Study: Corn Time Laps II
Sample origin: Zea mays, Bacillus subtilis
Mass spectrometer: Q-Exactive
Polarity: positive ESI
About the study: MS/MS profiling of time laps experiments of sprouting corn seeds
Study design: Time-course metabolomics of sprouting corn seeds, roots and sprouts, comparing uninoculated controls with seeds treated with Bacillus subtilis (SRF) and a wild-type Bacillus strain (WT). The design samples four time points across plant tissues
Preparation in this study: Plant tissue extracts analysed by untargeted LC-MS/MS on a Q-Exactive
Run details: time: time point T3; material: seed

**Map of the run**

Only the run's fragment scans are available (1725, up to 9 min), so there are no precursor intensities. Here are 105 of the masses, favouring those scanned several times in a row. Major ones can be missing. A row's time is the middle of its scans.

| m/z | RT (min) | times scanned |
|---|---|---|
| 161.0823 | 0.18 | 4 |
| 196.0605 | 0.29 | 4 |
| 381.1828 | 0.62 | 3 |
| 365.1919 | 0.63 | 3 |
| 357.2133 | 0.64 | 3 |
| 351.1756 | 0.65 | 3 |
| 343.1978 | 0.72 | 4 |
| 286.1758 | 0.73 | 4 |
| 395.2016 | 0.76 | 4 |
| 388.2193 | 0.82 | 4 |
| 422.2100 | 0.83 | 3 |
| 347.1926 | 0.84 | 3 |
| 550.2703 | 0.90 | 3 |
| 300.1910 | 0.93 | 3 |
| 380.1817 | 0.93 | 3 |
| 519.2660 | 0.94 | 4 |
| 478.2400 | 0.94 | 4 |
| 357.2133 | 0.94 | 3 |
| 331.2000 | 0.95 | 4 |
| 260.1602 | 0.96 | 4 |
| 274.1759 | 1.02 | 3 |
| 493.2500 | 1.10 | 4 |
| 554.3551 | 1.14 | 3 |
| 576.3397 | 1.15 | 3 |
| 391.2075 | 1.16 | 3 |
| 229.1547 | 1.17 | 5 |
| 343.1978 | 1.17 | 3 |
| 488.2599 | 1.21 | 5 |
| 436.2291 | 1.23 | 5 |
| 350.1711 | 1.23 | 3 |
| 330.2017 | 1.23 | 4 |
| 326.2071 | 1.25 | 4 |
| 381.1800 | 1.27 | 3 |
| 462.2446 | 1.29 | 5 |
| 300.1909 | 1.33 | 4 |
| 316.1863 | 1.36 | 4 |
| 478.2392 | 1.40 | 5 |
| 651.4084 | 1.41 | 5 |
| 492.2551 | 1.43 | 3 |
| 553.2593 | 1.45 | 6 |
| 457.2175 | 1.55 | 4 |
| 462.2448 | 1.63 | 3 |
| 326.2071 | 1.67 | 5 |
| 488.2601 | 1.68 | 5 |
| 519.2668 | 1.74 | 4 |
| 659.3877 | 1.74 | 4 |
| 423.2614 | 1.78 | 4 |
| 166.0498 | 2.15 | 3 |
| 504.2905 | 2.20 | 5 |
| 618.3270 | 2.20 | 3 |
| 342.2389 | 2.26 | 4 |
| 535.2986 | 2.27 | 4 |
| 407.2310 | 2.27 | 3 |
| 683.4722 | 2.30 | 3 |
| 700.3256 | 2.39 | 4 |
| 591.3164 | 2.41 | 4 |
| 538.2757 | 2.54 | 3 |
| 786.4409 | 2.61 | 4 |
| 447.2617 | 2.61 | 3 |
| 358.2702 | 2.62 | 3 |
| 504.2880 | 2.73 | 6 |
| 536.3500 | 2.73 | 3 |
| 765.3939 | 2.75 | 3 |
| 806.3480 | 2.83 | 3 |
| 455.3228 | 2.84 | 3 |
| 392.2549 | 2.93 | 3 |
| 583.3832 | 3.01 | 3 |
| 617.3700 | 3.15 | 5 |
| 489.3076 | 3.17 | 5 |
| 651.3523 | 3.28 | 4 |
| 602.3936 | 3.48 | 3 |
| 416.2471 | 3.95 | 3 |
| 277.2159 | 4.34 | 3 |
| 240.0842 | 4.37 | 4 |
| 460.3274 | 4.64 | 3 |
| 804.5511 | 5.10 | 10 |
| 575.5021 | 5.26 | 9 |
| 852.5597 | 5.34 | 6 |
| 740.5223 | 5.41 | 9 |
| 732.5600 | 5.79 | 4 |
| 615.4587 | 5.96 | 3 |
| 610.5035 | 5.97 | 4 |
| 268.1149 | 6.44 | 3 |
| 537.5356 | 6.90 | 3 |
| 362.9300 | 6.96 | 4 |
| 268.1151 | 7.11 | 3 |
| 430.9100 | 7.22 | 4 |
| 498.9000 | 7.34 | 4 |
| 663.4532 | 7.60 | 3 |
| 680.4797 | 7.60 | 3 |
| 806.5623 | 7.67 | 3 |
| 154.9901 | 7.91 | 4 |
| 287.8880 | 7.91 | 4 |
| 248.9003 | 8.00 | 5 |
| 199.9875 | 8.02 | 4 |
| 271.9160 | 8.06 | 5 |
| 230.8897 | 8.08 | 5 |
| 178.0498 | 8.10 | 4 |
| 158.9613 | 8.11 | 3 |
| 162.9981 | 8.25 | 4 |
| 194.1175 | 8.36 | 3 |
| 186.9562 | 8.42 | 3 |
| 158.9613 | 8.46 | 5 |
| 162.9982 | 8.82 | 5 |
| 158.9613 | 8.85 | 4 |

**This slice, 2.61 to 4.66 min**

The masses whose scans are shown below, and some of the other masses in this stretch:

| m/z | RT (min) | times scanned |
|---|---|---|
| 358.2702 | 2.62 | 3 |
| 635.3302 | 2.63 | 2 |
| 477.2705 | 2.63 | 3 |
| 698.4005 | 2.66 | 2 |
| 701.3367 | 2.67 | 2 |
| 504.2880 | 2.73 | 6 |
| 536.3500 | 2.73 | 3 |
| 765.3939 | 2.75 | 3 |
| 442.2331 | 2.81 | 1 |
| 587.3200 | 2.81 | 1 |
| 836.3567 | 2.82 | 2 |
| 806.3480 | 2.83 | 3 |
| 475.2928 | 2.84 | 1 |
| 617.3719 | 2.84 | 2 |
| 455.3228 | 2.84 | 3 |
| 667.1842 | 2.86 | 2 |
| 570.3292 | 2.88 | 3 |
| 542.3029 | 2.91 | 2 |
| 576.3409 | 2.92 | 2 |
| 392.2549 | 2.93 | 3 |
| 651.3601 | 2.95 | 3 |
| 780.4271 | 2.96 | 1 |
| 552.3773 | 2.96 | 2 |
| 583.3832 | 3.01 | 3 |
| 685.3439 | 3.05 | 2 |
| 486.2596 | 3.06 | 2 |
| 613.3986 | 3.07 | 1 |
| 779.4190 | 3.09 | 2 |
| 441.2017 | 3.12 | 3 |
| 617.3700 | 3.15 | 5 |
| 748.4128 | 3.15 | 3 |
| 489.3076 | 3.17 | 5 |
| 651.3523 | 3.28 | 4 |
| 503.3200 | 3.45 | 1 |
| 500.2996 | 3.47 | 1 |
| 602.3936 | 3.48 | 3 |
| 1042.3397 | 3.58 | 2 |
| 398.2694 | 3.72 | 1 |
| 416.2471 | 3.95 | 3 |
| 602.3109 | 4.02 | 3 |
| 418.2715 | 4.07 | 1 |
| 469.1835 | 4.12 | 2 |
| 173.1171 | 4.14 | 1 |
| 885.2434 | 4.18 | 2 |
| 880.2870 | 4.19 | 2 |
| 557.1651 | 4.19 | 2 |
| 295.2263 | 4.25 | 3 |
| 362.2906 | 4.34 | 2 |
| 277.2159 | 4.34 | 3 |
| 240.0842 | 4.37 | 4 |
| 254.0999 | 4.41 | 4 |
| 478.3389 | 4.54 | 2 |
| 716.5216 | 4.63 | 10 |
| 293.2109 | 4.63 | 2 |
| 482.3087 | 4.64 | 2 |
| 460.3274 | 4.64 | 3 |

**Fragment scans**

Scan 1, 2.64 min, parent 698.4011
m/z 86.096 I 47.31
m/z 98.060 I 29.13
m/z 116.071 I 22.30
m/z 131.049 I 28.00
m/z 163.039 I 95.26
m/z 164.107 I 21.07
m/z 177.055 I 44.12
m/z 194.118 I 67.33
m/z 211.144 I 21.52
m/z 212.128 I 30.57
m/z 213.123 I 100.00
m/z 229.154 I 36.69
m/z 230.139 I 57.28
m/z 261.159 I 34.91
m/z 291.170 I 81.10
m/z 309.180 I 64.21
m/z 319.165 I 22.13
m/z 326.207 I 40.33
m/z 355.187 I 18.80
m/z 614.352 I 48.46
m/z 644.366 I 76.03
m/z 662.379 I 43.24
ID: Neutral losses: 2 H2O to 662.379. By mass alone: 116.071 C5H10NO2+, 86.096 C5H12N+.

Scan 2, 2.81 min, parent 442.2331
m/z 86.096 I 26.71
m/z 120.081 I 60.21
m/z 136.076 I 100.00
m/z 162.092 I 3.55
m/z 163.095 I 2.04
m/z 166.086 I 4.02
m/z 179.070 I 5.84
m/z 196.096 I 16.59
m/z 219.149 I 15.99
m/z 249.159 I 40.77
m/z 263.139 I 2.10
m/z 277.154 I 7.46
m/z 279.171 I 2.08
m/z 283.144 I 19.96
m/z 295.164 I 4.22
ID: Ion C24H32N3O5+, likely [M+H]+ of C24H31N3O5; structure open. Confidence 0.95.
Structure candidates for C24H31N3O5 [M+H]+, most likely first: Tyr-Leu-Phe, CC(C)CC(NC(=O)C(N)Cc1ccc(O)cc1)C(=O)NC(Cc1ccccc1)C(=O)O, p=0.06 | Tyr-Phe-Leu, CC(C)CC(NC(=O)C(Cc1ccccc1)NC(=O)C(N)Cc1ccc(O)cc1)C(=O)O, p=0.05 | Tyr-Phe-Ile, CCC(C)C(NC(=O)C(Cc1ccccc1)NC(=O)C(N)Cc1ccc(O)cc1)C(=O)O, p=0.04 | none of these, p=0.85

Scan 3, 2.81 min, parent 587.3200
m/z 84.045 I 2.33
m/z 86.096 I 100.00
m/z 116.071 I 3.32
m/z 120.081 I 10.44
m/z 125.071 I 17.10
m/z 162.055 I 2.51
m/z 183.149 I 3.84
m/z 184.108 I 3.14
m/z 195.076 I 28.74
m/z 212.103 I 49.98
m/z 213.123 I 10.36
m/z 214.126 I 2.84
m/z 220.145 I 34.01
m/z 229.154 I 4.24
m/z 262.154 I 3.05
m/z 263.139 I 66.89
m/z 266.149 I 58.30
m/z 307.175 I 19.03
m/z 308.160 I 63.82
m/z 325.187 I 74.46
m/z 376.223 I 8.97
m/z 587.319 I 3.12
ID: By mass alone: 125.071 C6H9N2O+, 120.081 C8H10N+, 86.096 C5H12N+.

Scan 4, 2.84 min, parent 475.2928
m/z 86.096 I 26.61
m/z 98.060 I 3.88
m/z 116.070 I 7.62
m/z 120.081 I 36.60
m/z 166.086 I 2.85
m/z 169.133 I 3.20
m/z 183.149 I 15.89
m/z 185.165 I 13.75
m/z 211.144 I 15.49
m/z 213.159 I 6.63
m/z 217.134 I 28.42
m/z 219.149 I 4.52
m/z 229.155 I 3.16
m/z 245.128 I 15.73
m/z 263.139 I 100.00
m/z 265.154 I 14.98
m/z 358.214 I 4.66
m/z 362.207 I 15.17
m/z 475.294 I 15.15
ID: Best ion formula, uncertain: C25H39N4O5+. Confidence 0.59.

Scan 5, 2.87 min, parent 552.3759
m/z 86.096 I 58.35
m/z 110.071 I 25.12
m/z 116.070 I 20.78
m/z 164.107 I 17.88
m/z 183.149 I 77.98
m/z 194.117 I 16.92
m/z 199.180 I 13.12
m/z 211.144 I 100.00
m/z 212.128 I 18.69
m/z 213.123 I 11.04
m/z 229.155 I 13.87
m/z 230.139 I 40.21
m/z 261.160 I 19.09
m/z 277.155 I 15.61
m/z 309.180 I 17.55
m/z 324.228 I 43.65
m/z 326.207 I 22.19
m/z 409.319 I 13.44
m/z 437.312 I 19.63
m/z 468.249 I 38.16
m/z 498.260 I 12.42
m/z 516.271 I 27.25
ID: Ion C28H50N5O6+, likely [M+H]+ of C28H49N5O6; structure open. A better scan would help confirm this. Confidence 0.90.
Structure candidates for C28H49N5O6 [M+H]+, most likely first: CC(C)CC(N)C(=O)N1CCCC1C(=O)NC(CC(C)C)C(=O)N1CCCC1C(=O)NC(CC(C)C)C(=O)O, p=0.26 | CCC(C)C(N)C(=O)N1CCCC1C(=O)NC(C(=O)N1CCCC1C(=O)NC(C(=O)O)C(C)CC)C(C)CC (in silico), p=0.08 | none of these, p=0.66

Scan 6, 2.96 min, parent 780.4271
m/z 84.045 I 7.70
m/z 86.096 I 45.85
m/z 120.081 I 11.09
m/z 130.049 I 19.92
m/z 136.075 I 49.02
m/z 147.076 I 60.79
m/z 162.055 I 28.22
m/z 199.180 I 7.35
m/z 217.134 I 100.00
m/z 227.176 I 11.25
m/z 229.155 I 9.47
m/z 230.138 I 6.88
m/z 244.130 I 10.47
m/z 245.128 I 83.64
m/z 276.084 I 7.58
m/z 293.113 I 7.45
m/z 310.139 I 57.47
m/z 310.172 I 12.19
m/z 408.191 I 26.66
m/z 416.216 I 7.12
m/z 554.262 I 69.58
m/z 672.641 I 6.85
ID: By mass alone: 147.076 C5H11N2O3+, 130.049 C5H8NO3+, 120.081 C8H10N+, 86.096 C5H12N+, 84.045 C4H6NO+.

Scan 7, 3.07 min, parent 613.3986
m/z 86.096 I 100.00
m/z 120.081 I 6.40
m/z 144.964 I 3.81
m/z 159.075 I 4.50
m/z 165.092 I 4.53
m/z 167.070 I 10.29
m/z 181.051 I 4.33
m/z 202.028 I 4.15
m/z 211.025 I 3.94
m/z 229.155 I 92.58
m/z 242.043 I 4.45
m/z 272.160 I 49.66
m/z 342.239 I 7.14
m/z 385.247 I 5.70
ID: By mass alone: 120.081 C8H10N+, 86.096 C5H12N+.

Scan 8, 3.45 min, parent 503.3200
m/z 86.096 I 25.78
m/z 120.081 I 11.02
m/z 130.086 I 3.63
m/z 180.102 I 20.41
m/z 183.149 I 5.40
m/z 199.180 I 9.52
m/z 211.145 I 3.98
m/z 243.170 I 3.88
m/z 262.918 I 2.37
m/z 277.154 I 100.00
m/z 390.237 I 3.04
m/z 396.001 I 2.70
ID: Ion C27H43N4O5+, likely [M+H]+ of C27H42N4O5; structure open. A better scan would help confirm this. Confidence 0.81.

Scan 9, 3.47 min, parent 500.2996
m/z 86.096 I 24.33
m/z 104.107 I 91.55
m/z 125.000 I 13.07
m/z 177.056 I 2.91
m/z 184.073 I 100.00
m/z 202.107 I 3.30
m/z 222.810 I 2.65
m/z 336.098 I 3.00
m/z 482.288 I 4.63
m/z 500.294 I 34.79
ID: By mass alone: 104.107 C5H14NO+, 86.096 C5H12N+. Candidate ion formulas, none certain: C22H47NO9P+ 0.38; C27H43NNaO6+ 0.09.

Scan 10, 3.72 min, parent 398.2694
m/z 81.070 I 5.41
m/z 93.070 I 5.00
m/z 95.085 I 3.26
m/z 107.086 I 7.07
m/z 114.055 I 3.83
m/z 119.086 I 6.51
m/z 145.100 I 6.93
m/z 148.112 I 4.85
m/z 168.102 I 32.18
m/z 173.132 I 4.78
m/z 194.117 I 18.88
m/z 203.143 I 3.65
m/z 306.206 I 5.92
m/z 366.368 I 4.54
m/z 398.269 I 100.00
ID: Best ion formula, uncertain: C25H36NO3+. Confidence 0.61.

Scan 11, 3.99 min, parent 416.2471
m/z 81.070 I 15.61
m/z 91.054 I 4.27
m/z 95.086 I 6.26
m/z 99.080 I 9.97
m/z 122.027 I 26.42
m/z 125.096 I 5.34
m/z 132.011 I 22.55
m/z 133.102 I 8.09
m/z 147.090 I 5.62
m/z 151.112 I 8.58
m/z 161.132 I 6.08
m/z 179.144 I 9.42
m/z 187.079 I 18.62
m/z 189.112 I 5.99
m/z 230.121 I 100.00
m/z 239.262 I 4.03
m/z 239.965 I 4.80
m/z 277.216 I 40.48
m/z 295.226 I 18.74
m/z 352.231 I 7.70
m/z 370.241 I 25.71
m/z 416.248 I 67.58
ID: Neutral losses: CH2O2 to 370.241. Best ion formula, uncertain: C21H38NO5S+. Confidence 0.58.

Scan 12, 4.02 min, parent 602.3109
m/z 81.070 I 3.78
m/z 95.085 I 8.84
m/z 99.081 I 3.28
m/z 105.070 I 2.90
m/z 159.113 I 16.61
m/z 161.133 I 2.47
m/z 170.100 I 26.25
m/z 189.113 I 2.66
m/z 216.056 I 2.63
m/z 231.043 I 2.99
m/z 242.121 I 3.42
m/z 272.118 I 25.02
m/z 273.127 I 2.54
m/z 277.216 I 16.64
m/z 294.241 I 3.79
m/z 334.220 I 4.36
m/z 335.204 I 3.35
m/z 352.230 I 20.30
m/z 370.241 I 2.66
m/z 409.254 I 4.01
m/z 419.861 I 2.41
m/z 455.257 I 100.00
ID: Best ion formula, uncertain: C28H48N3O9S+. Confidence 0.81. Class: Carboxylic acids and derivatives. A better scan would help confirm this.

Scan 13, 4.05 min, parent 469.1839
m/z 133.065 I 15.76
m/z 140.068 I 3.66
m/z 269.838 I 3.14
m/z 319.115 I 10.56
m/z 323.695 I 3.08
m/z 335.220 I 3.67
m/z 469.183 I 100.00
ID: Best ion formula, uncertain: C24H30NaO8+. A better scan would help confirm this. Confidence 0.87.

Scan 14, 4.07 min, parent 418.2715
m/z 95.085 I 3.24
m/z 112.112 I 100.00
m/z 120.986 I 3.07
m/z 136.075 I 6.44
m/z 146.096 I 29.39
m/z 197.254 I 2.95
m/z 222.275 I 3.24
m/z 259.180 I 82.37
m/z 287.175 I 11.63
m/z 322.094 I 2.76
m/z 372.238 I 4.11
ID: Best ion formula, uncertain: C23H36N3O4+. Confidence 0.64.

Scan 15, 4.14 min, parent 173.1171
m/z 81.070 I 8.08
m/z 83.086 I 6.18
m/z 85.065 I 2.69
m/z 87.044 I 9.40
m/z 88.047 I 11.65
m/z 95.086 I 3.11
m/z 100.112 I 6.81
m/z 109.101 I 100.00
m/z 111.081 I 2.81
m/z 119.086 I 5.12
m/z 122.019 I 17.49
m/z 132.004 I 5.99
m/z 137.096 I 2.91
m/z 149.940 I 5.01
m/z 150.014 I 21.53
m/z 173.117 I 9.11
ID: Neutral losses: CH2O2 + H2O to 109.101. Ion C9H17O3+, likely [M+H]+ of C9H16O3; structure open. Confidence 0.90.
Structure candidates for C9H16O3 [M+H]+, most likely first: FA 9:1+1O, O=CCCCCCCCC(=O)O, p=0.11 | 8-oxo-nonanoic acid, CC(=O)CCCCCCC(=O)O, p=0.09 | none of these, p=0.80

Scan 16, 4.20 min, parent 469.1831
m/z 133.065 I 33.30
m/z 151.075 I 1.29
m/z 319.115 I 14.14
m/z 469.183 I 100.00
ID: Best ion formula, uncertain: C24H30NaO8+. Confidence 0.81.

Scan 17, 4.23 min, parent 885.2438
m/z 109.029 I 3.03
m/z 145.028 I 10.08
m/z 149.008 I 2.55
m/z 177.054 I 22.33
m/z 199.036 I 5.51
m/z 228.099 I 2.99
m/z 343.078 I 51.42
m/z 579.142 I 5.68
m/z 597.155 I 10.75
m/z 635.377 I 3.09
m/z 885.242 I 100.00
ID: Tentatively COc1cc(C=CC(=O)OCC2OC(COC(C)=O)(OC3OC(COC(C)=O)C(O)C(OC(C)=O)C3OC(C)=O)C(OC(=O)C=Cc3ccc(O)c(OC)c3)C2O)ccc1O or a related isomer (C40H46O21, [M+Na]+). Confidence 0.52.

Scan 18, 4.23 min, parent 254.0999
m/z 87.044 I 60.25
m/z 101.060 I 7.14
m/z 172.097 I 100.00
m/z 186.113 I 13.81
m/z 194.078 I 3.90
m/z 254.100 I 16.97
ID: [M+Na]+ of C10H17NO5; best candidate, uncertain: 2-[acetyl(2-acetyloxyethyl)amino]ethyl acetate, CC(=O)OCCN(CCOC(C)=O)C(C)=O. Confidence 0.65. Class: Carboxylic acids and derivatives.
Structure candidates for C10H17NO5 [M+Na]+, most likely first: 2-[acetyl(2-acetyloxyethyl)amino]ethyl acetate, CC(=O)OCCN(CCOC(C)=O)C(C)=O, p=0.65 | none of these, p=0.35

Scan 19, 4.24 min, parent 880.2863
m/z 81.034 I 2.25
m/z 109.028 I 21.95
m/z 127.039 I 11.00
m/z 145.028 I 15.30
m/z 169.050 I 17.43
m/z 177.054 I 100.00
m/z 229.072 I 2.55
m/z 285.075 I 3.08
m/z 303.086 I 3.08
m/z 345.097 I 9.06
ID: Appears at about the same time as scan 17, and together they fit one molecule, C40H46O21, as [M+Na]+ there and [M+NH4]+ here. Tentatively COc1cc(C=CC(=O)OCC2OC(COC(C)=O)(OC3OC(COC(C)=O)C(O)C(OC(C)=O)C3OC(C)=O)C(OC(=O)C=Cc3ccc(O)c(OC)c3)C2O)ccc1O or a related isomer (C40H46O21, [M+NH4]+). Confidence 0.53. Class: Carboxylic acids and derivatives.

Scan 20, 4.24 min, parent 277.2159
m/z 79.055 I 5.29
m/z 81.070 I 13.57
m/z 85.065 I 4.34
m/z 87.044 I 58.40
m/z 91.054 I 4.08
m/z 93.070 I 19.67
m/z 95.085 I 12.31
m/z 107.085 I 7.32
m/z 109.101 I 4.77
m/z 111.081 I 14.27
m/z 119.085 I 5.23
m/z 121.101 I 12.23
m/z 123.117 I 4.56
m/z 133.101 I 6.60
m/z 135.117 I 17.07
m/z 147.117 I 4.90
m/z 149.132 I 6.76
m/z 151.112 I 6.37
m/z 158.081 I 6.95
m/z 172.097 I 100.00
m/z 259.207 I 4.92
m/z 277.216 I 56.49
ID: The ion is C18H29O2+. A better scan would help confirm this. Confidence 0.98.

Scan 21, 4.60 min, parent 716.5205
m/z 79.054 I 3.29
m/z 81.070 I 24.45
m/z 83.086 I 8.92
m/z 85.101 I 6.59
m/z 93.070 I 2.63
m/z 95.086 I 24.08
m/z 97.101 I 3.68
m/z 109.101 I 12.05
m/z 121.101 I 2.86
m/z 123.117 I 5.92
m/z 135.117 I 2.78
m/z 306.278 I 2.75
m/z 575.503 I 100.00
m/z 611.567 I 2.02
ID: Lipid: PE 34:2 (C39H74NO8P, [M+H]+).

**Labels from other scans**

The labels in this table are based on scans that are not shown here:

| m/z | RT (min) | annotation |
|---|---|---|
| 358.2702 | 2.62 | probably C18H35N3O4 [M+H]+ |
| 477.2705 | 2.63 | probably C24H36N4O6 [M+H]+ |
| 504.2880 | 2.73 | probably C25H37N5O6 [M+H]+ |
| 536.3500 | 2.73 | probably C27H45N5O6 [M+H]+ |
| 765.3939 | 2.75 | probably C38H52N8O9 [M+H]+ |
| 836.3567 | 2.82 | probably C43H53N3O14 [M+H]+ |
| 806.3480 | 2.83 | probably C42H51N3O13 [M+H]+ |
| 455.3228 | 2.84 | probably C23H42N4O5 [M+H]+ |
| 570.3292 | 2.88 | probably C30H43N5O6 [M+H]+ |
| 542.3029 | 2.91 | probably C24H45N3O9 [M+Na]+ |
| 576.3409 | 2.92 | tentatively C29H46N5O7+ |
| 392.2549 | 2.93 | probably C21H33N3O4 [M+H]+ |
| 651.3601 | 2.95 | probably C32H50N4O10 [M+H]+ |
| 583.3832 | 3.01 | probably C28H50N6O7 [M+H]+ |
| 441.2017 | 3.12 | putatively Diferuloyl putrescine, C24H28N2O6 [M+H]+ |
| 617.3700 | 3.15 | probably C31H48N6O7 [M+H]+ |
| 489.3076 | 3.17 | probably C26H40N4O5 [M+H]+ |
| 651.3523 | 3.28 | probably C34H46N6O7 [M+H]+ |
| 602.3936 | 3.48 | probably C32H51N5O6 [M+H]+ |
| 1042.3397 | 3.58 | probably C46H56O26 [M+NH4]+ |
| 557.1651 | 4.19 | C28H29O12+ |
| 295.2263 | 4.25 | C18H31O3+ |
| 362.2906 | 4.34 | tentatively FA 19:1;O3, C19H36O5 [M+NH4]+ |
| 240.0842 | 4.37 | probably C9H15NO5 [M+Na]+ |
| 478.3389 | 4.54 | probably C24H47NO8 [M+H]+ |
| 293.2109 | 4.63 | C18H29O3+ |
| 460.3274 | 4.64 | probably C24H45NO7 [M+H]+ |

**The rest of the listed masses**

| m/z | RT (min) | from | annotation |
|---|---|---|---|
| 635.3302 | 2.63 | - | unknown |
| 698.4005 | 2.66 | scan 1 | unknown |
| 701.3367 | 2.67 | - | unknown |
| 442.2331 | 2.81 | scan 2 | probably C24H31N3O5 [M+H]+ |
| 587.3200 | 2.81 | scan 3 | unknown |
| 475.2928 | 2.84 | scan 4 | tentatively C25H39N4O5+ |
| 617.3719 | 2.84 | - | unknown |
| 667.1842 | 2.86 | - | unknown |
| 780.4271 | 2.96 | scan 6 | unknown |
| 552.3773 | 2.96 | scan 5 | probably C28H49N5O6 [M+H]+ |
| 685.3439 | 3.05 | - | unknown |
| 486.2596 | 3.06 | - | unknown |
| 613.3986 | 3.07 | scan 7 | unknown |
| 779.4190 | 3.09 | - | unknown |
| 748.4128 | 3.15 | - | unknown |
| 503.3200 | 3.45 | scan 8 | probably C27H42N4O5 [M+H]+ |
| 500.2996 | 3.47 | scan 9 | unknown |
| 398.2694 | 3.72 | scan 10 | tentatively C25H36NO3+ |
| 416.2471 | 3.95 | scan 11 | tentatively C21H38NO5S+ |
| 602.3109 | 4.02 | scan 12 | tentatively C28H48N3O9S+ |
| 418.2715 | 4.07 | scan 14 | tentatively C23H36N3O4+ |
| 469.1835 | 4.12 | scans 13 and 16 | tentatively C24H30NaO8+ |
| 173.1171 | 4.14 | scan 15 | probably C9H16O3 [M+H]+ |
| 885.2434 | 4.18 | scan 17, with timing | probably [M+Na]+ of the molecule that gives 880.2870 (C40H46O21) |
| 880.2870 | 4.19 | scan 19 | tentatively COc1cc(C=CC(=O)OCC2OC(COC(C)=O)(OC3OC(COC(C)=O)C(O)C(OC(C)=O)C3OC(C)=O)C(OC(=O)C=Cc3ccc(O)c(OC)c3)C2O)ccc1O or an isomer, C40H46O21 [M+NH4]+ |
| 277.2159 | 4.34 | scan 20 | probably C18H29O2+ |
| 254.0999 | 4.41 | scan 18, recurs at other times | tentatively 2-[acetyl(2-acetyloxyethyl)amino]ethyl acetate, C10H17NO5 [M+Na]+, usually a lab contaminant (perhaps background, or a peak's tail) |
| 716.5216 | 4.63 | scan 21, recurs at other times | PE 34:2, C39H74NO8P [M+H]+ (perhaps background, or a peak's tail) |
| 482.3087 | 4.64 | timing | probably [M+Na]+ of the molecule that gives 460.3274 (C24H45NO7) |

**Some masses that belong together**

- At 4.19 min, 2 masses probably come from one molecule, tentatively COc1cc(C=CC(=O)OCC2OC(COC(C)=O)(OC3OC(COC(C)=O)C(O)C(OC(C)=O)C3OC(C)=O)C(OC(=O)C=Cc3ccc(O)c(OC)c3)C2O)ccc1O or an isomer (C40H46O21): 880.2870 [M+NH4]+ and 885.2434 [M+Na]+.
- At 4.64 min, 2 masses probably come from one molecule, C24H45NO7: 460.3274 [M+H]+ and 482.3087 [M+Na]+.